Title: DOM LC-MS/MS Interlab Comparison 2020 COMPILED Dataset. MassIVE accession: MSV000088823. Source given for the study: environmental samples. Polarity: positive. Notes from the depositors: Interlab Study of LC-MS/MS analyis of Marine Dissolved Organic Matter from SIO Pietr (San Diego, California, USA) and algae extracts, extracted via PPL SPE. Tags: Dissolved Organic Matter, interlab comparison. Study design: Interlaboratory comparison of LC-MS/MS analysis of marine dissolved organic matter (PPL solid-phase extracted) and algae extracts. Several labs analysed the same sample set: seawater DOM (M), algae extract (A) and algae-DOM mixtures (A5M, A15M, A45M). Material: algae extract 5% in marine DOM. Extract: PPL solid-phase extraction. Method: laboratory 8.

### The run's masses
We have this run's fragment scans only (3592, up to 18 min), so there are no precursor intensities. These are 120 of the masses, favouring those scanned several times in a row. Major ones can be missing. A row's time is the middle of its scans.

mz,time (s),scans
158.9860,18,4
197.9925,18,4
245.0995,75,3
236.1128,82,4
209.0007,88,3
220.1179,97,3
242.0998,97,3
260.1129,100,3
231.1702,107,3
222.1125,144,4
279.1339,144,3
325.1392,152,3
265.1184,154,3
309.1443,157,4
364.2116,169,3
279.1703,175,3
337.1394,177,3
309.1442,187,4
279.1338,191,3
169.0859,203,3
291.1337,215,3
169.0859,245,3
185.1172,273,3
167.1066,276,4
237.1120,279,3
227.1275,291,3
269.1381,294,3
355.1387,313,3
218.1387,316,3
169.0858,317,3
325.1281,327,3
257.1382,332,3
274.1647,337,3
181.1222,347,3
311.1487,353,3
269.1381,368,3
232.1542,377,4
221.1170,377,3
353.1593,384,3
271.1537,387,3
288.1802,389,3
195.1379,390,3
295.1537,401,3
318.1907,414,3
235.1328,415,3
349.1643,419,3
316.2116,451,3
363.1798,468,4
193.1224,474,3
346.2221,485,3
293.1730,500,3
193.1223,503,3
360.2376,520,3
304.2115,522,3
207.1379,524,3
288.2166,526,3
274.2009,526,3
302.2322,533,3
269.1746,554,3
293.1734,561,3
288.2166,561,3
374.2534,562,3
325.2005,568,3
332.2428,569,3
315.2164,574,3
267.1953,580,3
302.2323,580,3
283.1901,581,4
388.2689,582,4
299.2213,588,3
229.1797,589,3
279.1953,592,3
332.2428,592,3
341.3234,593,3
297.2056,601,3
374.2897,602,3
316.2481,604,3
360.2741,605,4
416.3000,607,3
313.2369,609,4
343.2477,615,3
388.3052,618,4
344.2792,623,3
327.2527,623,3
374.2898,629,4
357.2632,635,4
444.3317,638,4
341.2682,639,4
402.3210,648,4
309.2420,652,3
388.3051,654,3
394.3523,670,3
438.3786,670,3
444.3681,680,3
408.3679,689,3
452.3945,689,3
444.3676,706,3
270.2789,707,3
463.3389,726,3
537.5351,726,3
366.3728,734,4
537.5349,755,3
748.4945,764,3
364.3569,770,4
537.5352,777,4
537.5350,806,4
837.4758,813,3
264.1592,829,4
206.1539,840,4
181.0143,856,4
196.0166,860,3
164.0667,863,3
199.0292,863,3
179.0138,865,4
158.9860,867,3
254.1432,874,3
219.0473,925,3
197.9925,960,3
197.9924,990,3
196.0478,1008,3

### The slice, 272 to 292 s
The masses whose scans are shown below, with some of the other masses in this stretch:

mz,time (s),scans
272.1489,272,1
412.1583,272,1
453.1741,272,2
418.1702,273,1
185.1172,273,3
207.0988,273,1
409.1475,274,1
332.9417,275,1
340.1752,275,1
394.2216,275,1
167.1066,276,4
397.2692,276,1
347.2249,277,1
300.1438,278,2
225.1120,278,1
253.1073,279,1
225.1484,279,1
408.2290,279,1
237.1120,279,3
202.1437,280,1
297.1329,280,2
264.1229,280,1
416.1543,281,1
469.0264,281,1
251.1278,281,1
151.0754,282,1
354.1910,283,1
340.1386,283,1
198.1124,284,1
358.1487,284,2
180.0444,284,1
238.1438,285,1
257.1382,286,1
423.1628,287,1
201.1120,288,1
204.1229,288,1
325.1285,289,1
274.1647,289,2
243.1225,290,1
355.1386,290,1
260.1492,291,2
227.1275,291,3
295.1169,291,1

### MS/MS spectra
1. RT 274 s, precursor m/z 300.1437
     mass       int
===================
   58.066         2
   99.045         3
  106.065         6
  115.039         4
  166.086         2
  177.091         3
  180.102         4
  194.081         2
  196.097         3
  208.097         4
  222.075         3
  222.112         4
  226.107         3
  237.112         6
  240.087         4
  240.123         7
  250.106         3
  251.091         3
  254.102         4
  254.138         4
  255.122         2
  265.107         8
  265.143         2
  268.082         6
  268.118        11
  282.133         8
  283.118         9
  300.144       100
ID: Composition C14H22NO6+; not identified further. Confidence 0.99.
Peaks: 300.144 C14H22NO6+ precursor | 283.118 C14H19O6+ loss of NH3 | 282.133 C14H20NO5+ loss of H2O | 268.118 C13H18NO5+ loss of CH4O | 265.107 C14H17O5+ loss of H2O + NH3 | 255.122 C13H19O5+ loss of CH3NO | 254.138 C13H20NO4+ loss of CH2O2 | 254.102 C12H16NO5+ loss of C2H6O | 240.123 C12H18NO4+ loss of C2H4O2 | 240.087 C11H14NO5+ loss of C3H8O | 237.112 C13H17O4+ loss of CH5NO2 | 226.107 C11H16NO4+ loss of C3H6O2 | 222.112 C12H16NO3+ loss of C2H6O3 | 208.097 C11H14NO3+ loss of C3H8O3 | 196.097 C10H14NO3+ | 194.081 C10H12NO3+ | 180.102 C10H14NO2+ | 177.091 C11H13O2+ | 166.086 C9H12NO2+ | 115.039 C5H7O3+ | 106.065 C7H8N+ | 99.045 C5H7O2+ | 58.066 C3H8N+

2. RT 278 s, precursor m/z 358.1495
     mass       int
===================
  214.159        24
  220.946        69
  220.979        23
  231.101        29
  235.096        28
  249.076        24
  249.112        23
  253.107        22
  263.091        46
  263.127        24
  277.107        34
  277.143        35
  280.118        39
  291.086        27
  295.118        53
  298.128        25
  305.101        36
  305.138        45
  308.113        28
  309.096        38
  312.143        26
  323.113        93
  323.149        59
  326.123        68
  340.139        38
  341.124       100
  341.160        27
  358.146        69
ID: Composition C16H24NO8+; not identified further. Confidence 1.00.
Peaks: 358.146 C16H24NO8+ precursor | 341.124 C16H21O8+ loss of NH3 | 340.139 C16H22NO7+ loss of H2O | 326.123 C15H20NO7+ loss of CH4O | 323.113 C16H19O7+ loss of H2O + NH3 | 308.113 C15H18NO6+ | 295.118 C15H19O6+ loss of CH5NO2 | 280.118 C14H18NO5+ loss of C2H6O3 | 277.107 C15H17O5+ | 263.091 C14H15O5+ | 253.107 C13H17O5+ | 249.112 C14H17O4+ | 249.076 C13H13O5+ | 235.096 C13H15O4+

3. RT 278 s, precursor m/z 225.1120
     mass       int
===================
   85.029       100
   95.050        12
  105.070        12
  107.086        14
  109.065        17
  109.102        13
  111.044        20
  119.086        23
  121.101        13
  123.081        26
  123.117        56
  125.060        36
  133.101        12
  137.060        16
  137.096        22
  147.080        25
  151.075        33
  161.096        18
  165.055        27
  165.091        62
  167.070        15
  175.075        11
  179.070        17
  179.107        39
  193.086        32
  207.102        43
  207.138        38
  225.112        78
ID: Composition C12H17O4+; not identified further. Confidence 1.00.
Peaks: 225.112 C12H17O4+ precursor | 207.102 C12H15O3+ loss of H2O | 193.086 C11H13O3+ loss of CH4O | 179.107 C11H15O2+ loss of CH2O2 | 179.070 C10H11O3+ loss of C2H6O | 175.075 C11H11O2+ | 167.070 C9H11O3+ loss of C3H6O | 165.091 C10H13O2+ loss of C2H4O2 | 165.055 C9H9O3+ loss of C3H8O | 161.096 C11H13O+ loss of CH2O2 + H2O | 151.075 C9H11O2+ loss of C3H6O2 | 147.080 C10H11O+ loss of C2H6O3 | 137.096 C9H13O+ loss of C3H4O3 | 137.060 C8H9O2+ loss of C4H8O2 | 133.101 C10H13+ loss of C2H4O4 | 125.060 C7H9O2+ | 123.117 C9H15+ | 123.081 C8H11O+ | 121.101 C9H13+ | 119.086 C9H11+ | 111.044 C6H7O2+ | 109.102 C8H13+ | 109.065 C7H9O+ | 107.086 C8H11+ | 105.070 C8H9+ | 95.050 C6H7O+ | 85.029 C4H5O2+

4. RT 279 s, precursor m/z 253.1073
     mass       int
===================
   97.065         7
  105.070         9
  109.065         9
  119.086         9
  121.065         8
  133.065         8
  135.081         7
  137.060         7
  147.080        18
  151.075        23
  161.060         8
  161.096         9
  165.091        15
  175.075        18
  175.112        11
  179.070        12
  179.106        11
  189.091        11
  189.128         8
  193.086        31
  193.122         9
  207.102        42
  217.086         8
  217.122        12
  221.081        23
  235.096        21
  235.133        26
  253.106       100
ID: Composition C13H17O5+; not identified further. This ion alone may not settle the call. Confidence 0.96.
Peaks: 253.106 C13H17O5+ precursor | 235.096 C13H15O4+ loss of H2O | 221.081 C12H13O4+ loss of CH4O | 217.086 C13H13O3+ loss of 2 H2O | 207.102 C12H15O3+ loss of CH2O2 | 193.086 C11H13O3+ loss of C2H4O2 | 189.091 C12H13O2+ loss of CH2O2 + H2O | 179.106 C11H15O2+ loss of C2H2O3 | 179.070 C10H11O3+ loss of C3H6O2 | 175.112 C12H15O+ loss of CH2O4 | 175.075 C11H11O2+ loss of C2H6O3 | 165.091 C10H13O2+ loss of C3H4O3 | 161.096 C11H13O+ loss of C2H4O4 | 161.060 C10H9O2+ loss of C3H8O3 | 151.075 C9H11O2+ | 147.080 C10H11O+ | 137.060 C8H9O2+ | 135.081 C9H11O+ | 133.065 C9H9O+ | 121.065 C8H9O+ | 119.086 C9H11+ | 109.065 C7H9O+ | 105.070 C8H9+ | 97.065 C6H9O+

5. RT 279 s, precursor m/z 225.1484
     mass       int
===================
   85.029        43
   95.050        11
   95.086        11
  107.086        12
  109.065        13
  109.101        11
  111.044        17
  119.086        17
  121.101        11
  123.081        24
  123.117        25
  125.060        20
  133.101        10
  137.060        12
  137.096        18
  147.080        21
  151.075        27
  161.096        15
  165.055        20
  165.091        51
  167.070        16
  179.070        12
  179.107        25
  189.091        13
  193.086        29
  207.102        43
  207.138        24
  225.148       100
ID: C13H21O3+; most likely C13H20O3 as [M+H]+. No structure assigned. Confidence 0.83.
Peaks: 225.148 C13H21O3+ precursor | 207.138 C13H19O2+ loss of H2O | 179.107 C11H15O2+ loss of C2H6O | 167.070 C9H11O3+ loss of C4H10 | 165.091 C10H13O2+ loss of C3H8O | 161.096 C11H13O+ | 151.075 C9H11O2+ loss of C4H10O | 147.080 C10H11O+ | 137.096 C9H13O+ loss of C4H8O2 | 137.060 C8H9O2+ loss of C5H12O | 133.101 C10H13+ loss of C3H8O3 | 125.060 C7H9O2+ | 123.117 C9H15+ | 123.081 C8H11O+ | 121.101 C9H13+ | 119.086 C9H11+ | 111.044 C6H7O2+ | 109.101 C8H13+ | 109.065 C7H9O+ | 107.086 C8H11+ | 95.086 C7H11+ | 95.050 C6H7O+ | 85.029 C4H5O2+

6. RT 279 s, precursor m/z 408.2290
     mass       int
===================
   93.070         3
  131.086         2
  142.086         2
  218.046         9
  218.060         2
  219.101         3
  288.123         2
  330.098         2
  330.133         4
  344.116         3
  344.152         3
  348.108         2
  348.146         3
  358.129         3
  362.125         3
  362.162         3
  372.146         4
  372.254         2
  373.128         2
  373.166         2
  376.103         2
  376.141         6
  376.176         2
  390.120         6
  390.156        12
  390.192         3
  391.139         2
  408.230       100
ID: Mass differences fit HCl to 372.254. By mass alone: 142.086 C7H12NO2+, 131.086 C10H11+, 93.070 C7H9+.

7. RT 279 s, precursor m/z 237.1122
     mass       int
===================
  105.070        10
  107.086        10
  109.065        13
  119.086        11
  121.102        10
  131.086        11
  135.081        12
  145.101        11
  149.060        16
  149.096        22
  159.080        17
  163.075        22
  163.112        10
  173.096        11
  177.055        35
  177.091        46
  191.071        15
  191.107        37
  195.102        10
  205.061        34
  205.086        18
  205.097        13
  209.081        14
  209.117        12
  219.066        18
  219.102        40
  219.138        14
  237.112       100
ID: Composition C13H17O4+; not identified further. Confidence 1.00.
Peaks: 237.112 C13H17O4+ precursor | 219.102 C13H15O3+ loss of H2O | 209.117 C12H17O3+ loss of CO | 209.081 C11H13O4+ loss of C2H4 | 205.086 C12H13O3+ loss of CH4O | 195.102 C11H15O3+ loss of C2H2O | 191.107 C12H15O2+ loss of CH2O2 | 191.071 C11H11O3+ loss of C2H6O | 177.091 C11H13O2+ loss of C2H4O2 | 177.055 C10H9O3+ loss of C3H8O | 173.096 C12H13O+ loss of CH2O2 + H2O | 163.112 C11H15O+ loss of C2H2O3 | 163.075 C10H11O2+ loss of C3H6O2 | 159.080 C11H11O+ loss of C2H6O3 | 149.096 C10H13O+ loss of C3H4O3 | 149.060 C9H9O2+ loss of C4H8O2 | 145.101 C11H13+ loss of C2H4O4 | 135.081 C9H11O+ | 131.086 C10H11+ | 121.102 C9H13+ | 119.086 C9H11+ | 109.065 C7H9O+ | 107.086 C8H11+ | 105.070 C8H9+

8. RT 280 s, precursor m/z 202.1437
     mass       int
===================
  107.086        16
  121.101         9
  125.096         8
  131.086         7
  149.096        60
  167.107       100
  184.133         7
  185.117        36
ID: C10H20NO3+; most likely C10H16O3 as [M+NH4]+. No structure assigned. Confidence 0.99. Likely class: Lactones.
Peaks: 185.117 C10H17O3+ loss of NH3 | 184.133 C10H18NO2+ loss of H2O | 167.107 C10H15O2+ loss of H2O + NH3 | 149.096 C10H13O+ loss of 2 H2O + NH3 | 131.086 C10H11+ | 125.096 C8H13O+ loss of C2H7NO2 | 121.101 C9H13+ | 107.086 C8H11+
Possible structures for C10H16O3 [M+NH4]+ (probability): CC(=O)CCCCC1CCC(=O)O1 (in silico) 0.17 | CC(=O)CCC1CC(=O)OC1(C)C 0.03 | 6,6-dimethyl-5-(2-oxopropyl)oxan-2-one, CC(=O)CC1CCC(=O)OC1(C)C 0.03 | something else 0.77

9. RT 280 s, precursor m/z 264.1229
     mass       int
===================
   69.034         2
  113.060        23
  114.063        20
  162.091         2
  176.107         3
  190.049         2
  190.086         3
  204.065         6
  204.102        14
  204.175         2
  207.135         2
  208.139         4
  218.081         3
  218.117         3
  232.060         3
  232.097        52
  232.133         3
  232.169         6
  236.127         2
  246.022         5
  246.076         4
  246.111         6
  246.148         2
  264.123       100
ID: Composition C14H18NO4+; not identified further. Confidence 1.00.
Peaks: 264.123 C14H18NO4+ precursor | 232.097 C13H14NO3+ loss of CH4O | 218.117 C13H16NO2+ loss of CH2O2 | 218.081 C12H12NO3+ loss of C2H6O | 204.102 C12H14NO2+ loss of C2H4O2 | 204.065 C11H10NO3+ loss of C3H8O | 190.086 C11H12NO2+ loss of C3H6O2 | 176.107 C11H14NO+ loss of C3H4O3 | 113.060 C6H9O2+

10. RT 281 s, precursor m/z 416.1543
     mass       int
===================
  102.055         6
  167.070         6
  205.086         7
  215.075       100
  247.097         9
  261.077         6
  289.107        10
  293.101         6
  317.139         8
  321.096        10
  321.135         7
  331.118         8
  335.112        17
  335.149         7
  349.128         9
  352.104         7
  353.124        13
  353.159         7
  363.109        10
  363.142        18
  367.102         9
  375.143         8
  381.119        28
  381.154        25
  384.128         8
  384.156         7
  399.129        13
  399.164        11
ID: Best ion formula, uncertain: C18H26NO10+. This scan alone may not settle the call.

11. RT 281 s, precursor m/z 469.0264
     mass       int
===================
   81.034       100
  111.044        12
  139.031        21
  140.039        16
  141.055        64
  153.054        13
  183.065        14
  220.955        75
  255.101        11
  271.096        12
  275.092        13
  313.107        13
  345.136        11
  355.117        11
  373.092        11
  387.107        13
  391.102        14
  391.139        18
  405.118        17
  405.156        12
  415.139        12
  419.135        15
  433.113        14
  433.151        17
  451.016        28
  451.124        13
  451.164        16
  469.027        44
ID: Mass differences fit H2O to 451.016. By mass alone: 153.054 C8H9O3+, 141.055 C7H9O3+, 111.044 C6H7O2+, 81.034 C5H5O+.

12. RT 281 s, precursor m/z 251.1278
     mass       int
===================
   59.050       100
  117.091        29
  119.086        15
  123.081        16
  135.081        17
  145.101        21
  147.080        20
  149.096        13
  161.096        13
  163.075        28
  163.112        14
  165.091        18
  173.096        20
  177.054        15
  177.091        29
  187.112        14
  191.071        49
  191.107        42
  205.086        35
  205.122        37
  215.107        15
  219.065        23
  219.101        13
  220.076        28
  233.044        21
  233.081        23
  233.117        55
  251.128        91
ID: Composition C14H19O4+; not identified further. Confidence 1.00.
Peaks: 251.128 C14H19O4+ precursor | 233.117 C14H17O3+ loss of H2O | 219.101 C13H15O3+ loss of CH4O | 215.107 C14H15O2+ loss of 2 H2O | 205.122 C13H17O2+ loss of CH2O2 | 205.086 C12H13O3+ loss of C2H6O | 191.107 C12H15O2+ loss of C2H4O2 | 191.071 C11H11O3+ loss of C3H8O | 187.112 C13H15O+ loss of CH2O2 + H2O | 177.091 C11H13O2+ loss of C3H6O2 | 177.054 C10H9O3+ loss of C4H10O | 173.096 C12H13O+ loss of C2H6O3 | 165.091 C10H13O2+ loss of C4H6O2 | 163.112 C11H15O+ loss of C3H4O3 | 163.075 C10H11O2+ loss of C4H8O2 | 161.096 C11H13O+ loss of C3H6O3 | 149.096 C10H13O+ | 147.080 C10H11O+ | 145.101 C11H13+ | 135.081 C9H11O+ | 123.081 C8H11O+ | 119.086 C9H11+ | 117.091 C6H13O2+ | 59.050 C3H7O+

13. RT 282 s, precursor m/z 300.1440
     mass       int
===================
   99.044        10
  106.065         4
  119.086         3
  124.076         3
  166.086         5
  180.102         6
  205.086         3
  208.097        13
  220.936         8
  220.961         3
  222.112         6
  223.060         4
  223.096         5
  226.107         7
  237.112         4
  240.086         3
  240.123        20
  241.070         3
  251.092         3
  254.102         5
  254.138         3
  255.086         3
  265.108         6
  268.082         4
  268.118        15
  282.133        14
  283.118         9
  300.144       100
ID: C14H22NO6+; most likely C14H21NO6 as [M+H]+. No structure assigned. Confidence 0.76.
Peaks: 300.144 C14H22NO6+ precursor | 283.118 C14H19O6+ loss of NH3 | 268.118 C13H18NO5+ loss of CH4O | 265.108 C14H17O5+ loss of H2O + NH3 | 255.086 C12H15O6+ loss of C2H7N | 254.138 C13H20NO4+ loss of CH2O2 | 251.092 C13H15O5+ | 241.070 C11H13O6+ loss of C3H9N | 240.123 C12H18NO4+ loss of C2H4O2 | 240.086 C11H14NO5+ loss of C3H8O | 237.112 C13H17O4+ loss of CH5NO2 | 223.096 C12H15O4+ loss of C2H7NO2 | 223.060 C11H11O5+ | 222.112 C12H16NO3+ loss of C2H6O3 | 208.097 C11H14NO3+ loss of C3H8O3 | 205.086 C12H13O3+ | 180.102 C10H14NO2+ | 166.086 C9H12NO2+ | 124.076 C7H10NO+ | 119.086 C9H11+ | 106.065 C7H8N+ | 99.044 C5H7O2+

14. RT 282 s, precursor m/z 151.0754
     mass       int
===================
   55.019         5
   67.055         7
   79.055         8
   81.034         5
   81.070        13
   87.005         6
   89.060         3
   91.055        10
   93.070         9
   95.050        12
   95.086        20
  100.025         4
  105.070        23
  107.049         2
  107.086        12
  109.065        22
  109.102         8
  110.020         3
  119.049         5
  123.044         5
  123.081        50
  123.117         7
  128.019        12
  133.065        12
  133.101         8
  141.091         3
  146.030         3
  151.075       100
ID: Composition C9H11O2+; not identified further. Confidence 1.00.
Peaks: 151.075 C9H11O2+ precursor | 133.065 C9H9O+ loss of H2O | 123.081 C8H11O+ loss of CO | 123.044 C7H7O2+ loss of C2H4 | 119.049 C8H7O+ loss of CH4O | 109.065 C7H9O+ loss of C2H2O | 107.086 C8H11+ loss of CO2 | 107.049 C7H7O+ loss of C2H4O | 105.070 C8H9+ loss of CH2O2 | 95.086 C7H11+ loss of C2O2 | 95.050 C6H7O+ loss of C3H4O | 93.070 C7H9+ loss of C2H2O2 | 91.055 C7H7+ loss of C2H4O2 | 81.070 C6H9+ loss of C3H2O2 | 81.034 C5H5O+ loss of C4H6O | 79.055 C6H7+ loss of C3H4O2 | 67.055 C5H7+ loss of C4H4O2 | 55.019 C3H3O+ loss of C6H8O

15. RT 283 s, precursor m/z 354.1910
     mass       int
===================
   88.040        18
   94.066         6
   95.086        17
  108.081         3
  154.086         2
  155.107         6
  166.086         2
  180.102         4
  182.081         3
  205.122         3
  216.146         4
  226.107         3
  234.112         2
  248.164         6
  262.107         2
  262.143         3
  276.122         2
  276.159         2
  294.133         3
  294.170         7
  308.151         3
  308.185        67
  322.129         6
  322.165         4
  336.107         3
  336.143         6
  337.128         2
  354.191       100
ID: C18H28NO6+; most likely C18H27NO6 as [M+H]+. No structure assigned. Confidence 0.89. Likely class: Carboxylic acids and derivatives.
Peaks: 354.191 C18H28NO6+ precursor | 322.165 C17H24NO5+ loss of CH4O | 308.185 C17H26NO4+ loss of CH2O2 | 294.170 C16H24NO4+ loss of C2H4O2 | 294.133 C15H20NO5+ loss of C3H8O | 248.164 C15H22NO2+ | 226.107 C11H16NO4+ | 205.122 C13H17O2+ | 182.081 C9H12NO3+ | 180.102 C10H14NO2+ | 155.107 C9H15O2+ | 108.081 C7H10N+ | 95.086 C7H11+ | 94.066 C6H8N+ | 88.040 C3H6NO2+

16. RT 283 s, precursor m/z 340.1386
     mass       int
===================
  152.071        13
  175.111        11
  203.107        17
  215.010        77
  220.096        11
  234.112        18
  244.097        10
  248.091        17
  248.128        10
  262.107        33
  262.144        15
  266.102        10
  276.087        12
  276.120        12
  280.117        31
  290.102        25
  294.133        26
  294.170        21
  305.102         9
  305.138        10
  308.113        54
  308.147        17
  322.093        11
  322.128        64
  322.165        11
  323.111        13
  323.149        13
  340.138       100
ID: Composition C16H22NO7+; not identified further. Confidence 0.99.
Peaks: 340.138 C16H22NO7+ precursor | 322.128 C16H20NO6+ loss of H2O | 308.113 C15H18NO6+ loss of CH4O | 305.102 C16H17O6+ loss of H2O + NH3 | 290.102 C15H16NO5+ | 280.117 C14H18NO5+ loss of C2H4O2 | 276.087 C14H14NO5+ | 266.102 C13H16NO5+ loss of C3H6O2 | 262.144 C15H20NO3+ loss of CH2O4 | 262.107 C14H16NO4+ loss of C2H6O3 | 248.128 C14H18NO3+ loss of C2H4O4 | 244.097 C14H14NO3+ | 220.096 C12H14NO3+ | 203.107 C13H15O2+ | 175.111 C12H15O+ | 152.071 C8H10NO2+

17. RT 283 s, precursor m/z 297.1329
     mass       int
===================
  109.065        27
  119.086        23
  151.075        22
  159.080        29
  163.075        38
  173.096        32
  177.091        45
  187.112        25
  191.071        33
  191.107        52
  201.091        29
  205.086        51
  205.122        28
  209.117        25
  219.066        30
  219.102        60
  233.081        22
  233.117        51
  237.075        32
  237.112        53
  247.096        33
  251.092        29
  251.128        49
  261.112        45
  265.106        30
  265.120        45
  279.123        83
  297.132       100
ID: C15H21O6+; most likely C15H20O6 as [M+H]+. No structure assigned. Confidence 0.93.
Peaks: 297.132 C15H21O6+ precursor | 279.123 C15H19O5+ loss of H2O | 261.112 C15H17O4+ loss of 2 H2O | 251.128 C14H19O4+ loss of CH2O2 | 251.092 C13H15O5+ loss of C2H6O | 247.096 C14H15O4+ | 237.112 C13H17O4+ loss of C2H4O2 | 237.075 C12H13O5+ loss of C3H8O | 233.117 C14H17O3+ loss of CH2O2 + H2O | 233.081 C13H13O4+ | 219.102 C13H15O3+ loss of C2H6O3 | 219.066 C12H11O4+ | 209.117 C12H17O3+ loss of C3H4O3 | 205.122 C13H17O2+ loss of C2H4O4 | 205.086 C12H13O3+ loss of C3H8O3 | 201.091 C13H13O2+ | 191.107 C12H15O2+ | 191.071 C11H11O3+ | 187.112 C13H15O+ | 177.091 C11H13O2+ | 173.096 C12H13O+ | 163.075 C10H11O2+ | 159.080 C11H11O+ | 151.075 C9H11O2+ | 119.086 C9H11+ | 109.065 C7H9O+

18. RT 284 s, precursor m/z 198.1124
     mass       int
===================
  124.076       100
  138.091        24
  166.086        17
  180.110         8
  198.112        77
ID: C10H16NO3+; most likely C10H15NO3 as [M+H]+. No structure assigned. Confidence 0.72.
Peaks: 198.112 C10H16NO3+ precursor | 166.086 C9H12NO2+ loss of CH4O | 138.091 C8H12NO+ loss of C2H4O2 | 124.076 C7H10NO+ loss of C3H6O2

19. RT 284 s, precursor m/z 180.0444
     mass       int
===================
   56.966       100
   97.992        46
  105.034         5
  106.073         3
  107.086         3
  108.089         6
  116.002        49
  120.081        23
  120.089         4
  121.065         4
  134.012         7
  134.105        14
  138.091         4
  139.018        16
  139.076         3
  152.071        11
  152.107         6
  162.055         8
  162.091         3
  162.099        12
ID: Reads as calcium adduct ion (CaC6H10N3O+). Confidence 0.90.

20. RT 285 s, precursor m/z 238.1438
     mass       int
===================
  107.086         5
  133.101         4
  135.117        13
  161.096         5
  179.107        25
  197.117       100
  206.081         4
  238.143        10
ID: Composition C13H20NO3+; not identified further. Confidence 0.91.
Peaks: 238.143 C13H20NO3+ precursor | 197.117 C11H17O3+ loss of C2H3N | 179.107 C11H15O2+ loss of C2H5NO | 161.096 C11H13O+ loss of C2H7NO2 | 135.117 C10H15+ | 133.101 C10H13+ | 107.086 C8H11+

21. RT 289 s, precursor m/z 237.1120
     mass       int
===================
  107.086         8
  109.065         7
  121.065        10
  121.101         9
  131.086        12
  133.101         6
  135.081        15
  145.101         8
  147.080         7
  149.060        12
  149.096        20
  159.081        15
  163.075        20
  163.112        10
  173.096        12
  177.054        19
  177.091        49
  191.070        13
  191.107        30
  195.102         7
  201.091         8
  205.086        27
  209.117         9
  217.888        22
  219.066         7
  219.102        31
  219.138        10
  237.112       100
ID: Composition C13H17O4+; not identified further. Confidence 1.00.
Peaks: 237.112 C13H17O4+ precursor | 219.102 C13H15O3+ loss of H2O | 209.117 C12H17O3+ loss of CO | 205.086 C12H13O3+ loss of CH4O | 201.091 C13H13O2+ loss of 2 H2O | 195.102 C11H15O3+ loss of C2H2O | 191.107 C12H15O2+ loss of CH2O2 | 191.070 C11H11O3+ loss of C2H6O | 177.091 C11H13O2+ loss of C2H4O2 | 177.054 C10H9O3+ loss of C3H8O | 173.096 C12H13O+ loss of CH2O2 + H2O | 163.112 C11H15O+ loss of C2H2O3 | 163.075 C10H11O2+ loss of C3H6O2 | 159.081 C11H11O+ loss of C2H6O3 | 149.096 C10H13O+ loss of C3H4O3 | 149.060 C9H9O2+ loss of C4H8O2 | 147.080 C10H11O+ loss of C3H6O3 | 145.101 C11H13+ loss of C2H4O4 | 135.081 C9H11O+ | 133.101 C10H13+ | 131.086 C10H11+ | 121.101 C9H13+ | 121.065 C8H9O+ | 109.065 C7H9O+ | 107.086 C8H11+

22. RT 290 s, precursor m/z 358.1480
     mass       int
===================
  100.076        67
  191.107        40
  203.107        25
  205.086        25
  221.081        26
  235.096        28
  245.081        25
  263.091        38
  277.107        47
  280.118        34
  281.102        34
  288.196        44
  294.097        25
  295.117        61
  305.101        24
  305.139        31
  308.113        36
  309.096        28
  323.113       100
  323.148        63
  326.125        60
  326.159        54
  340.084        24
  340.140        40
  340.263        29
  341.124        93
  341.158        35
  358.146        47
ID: Composition C16H24NO8+; not identified further. Confidence 0.99.
Peaks: 358.146 C16H24NO8+ precursor | 341.124 C16H21O8+ loss of NH3 | 340.140 C16H22NO7+ loss of H2O | 326.125 C15H20NO7+ loss of CH4O | 323.113 C16H19O7+ loss of H2O + NH3 | 308.113 C15H18NO6+ | 294.097 C14H16NO6+ | 281.102 C14H17O6+ loss of C2H7NO2 | 280.118 C14H18NO5+ loss of C2H6O3 | 277.107 C15H17O5+ | 263.091 C14H15O5+ | 245.081 C14H13O4+ | 235.096 C13H15O4+ | 221.081 C12H13O4+ | 205.086 C12H13O3+ | 203.107 C13H15O2+ | 191.107 C12H15O2+

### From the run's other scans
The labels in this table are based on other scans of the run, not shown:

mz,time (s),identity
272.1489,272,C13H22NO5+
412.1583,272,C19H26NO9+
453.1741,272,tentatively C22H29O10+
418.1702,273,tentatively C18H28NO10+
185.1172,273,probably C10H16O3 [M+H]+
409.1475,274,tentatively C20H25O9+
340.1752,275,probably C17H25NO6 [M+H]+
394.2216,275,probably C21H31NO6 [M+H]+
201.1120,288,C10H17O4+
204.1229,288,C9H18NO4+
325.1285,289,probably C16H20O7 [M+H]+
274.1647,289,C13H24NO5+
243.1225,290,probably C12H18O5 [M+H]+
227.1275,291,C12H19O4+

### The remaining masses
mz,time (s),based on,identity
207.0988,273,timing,probably [M+Na]+ of the molecule that gives 185.1172 (C10H16O3)
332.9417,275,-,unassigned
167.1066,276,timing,probably [M+H-H2O]+ of the molecule that gives 202.1437 (C10H16O3)
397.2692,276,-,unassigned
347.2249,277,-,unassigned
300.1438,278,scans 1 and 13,probably C14H21NO6 [M+H]+
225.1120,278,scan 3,C12H17O4+
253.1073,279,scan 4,probably C13H17O5+
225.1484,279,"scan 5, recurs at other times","probably C13H20O3 [M+H]+ (perhaps background, or a peak's tail)"
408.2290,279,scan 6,unassigned
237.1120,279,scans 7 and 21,C13H17O4+
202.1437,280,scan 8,probably C10H16O3 [M+NH4]+
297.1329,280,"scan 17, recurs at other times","probably C15H20O6 [M+H]+ (perhaps background, or a peak's tail)"
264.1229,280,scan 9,C14H18NO4+
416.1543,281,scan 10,tentatively C18H26NO10+
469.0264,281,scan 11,unassigned
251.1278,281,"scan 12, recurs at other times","C14H19O4+ (perhaps background, or a peak's tail)"
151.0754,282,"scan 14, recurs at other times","C9H11O2+ (perhaps background, or a peak's tail)"
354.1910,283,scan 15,probably C18H27NO6 [M+H]+
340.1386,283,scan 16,C16H22NO7+
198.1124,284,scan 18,probably C10H15NO3 [M+H]+
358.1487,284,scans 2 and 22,C16H24NO8+
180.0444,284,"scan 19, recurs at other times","probably a calcium adduct ion (perhaps background, or a peak's tail)"
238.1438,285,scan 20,C13H20NO3+
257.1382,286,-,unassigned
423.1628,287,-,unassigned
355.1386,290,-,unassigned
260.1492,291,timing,probably [M+NH4]+ of the molecule that gives 243.1225 (C12H18O5)
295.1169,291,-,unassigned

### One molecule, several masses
- At 273 s, 2 masses probably come from one molecule, C10H16O3: 185.1172 [M+H]+ and 207.0988 [M+Na]+.
- At 280 s, 2 masses probably come from one molecule, C10H16O3: 202.1437 [M+NH4]+ and 167.1066 [M+H-H2O]+.
- At 290 s, 2 masses probably come from one molecule, C12H18O5: 243.1225 [M+H]+ and 260.1492 [M+NH4]+.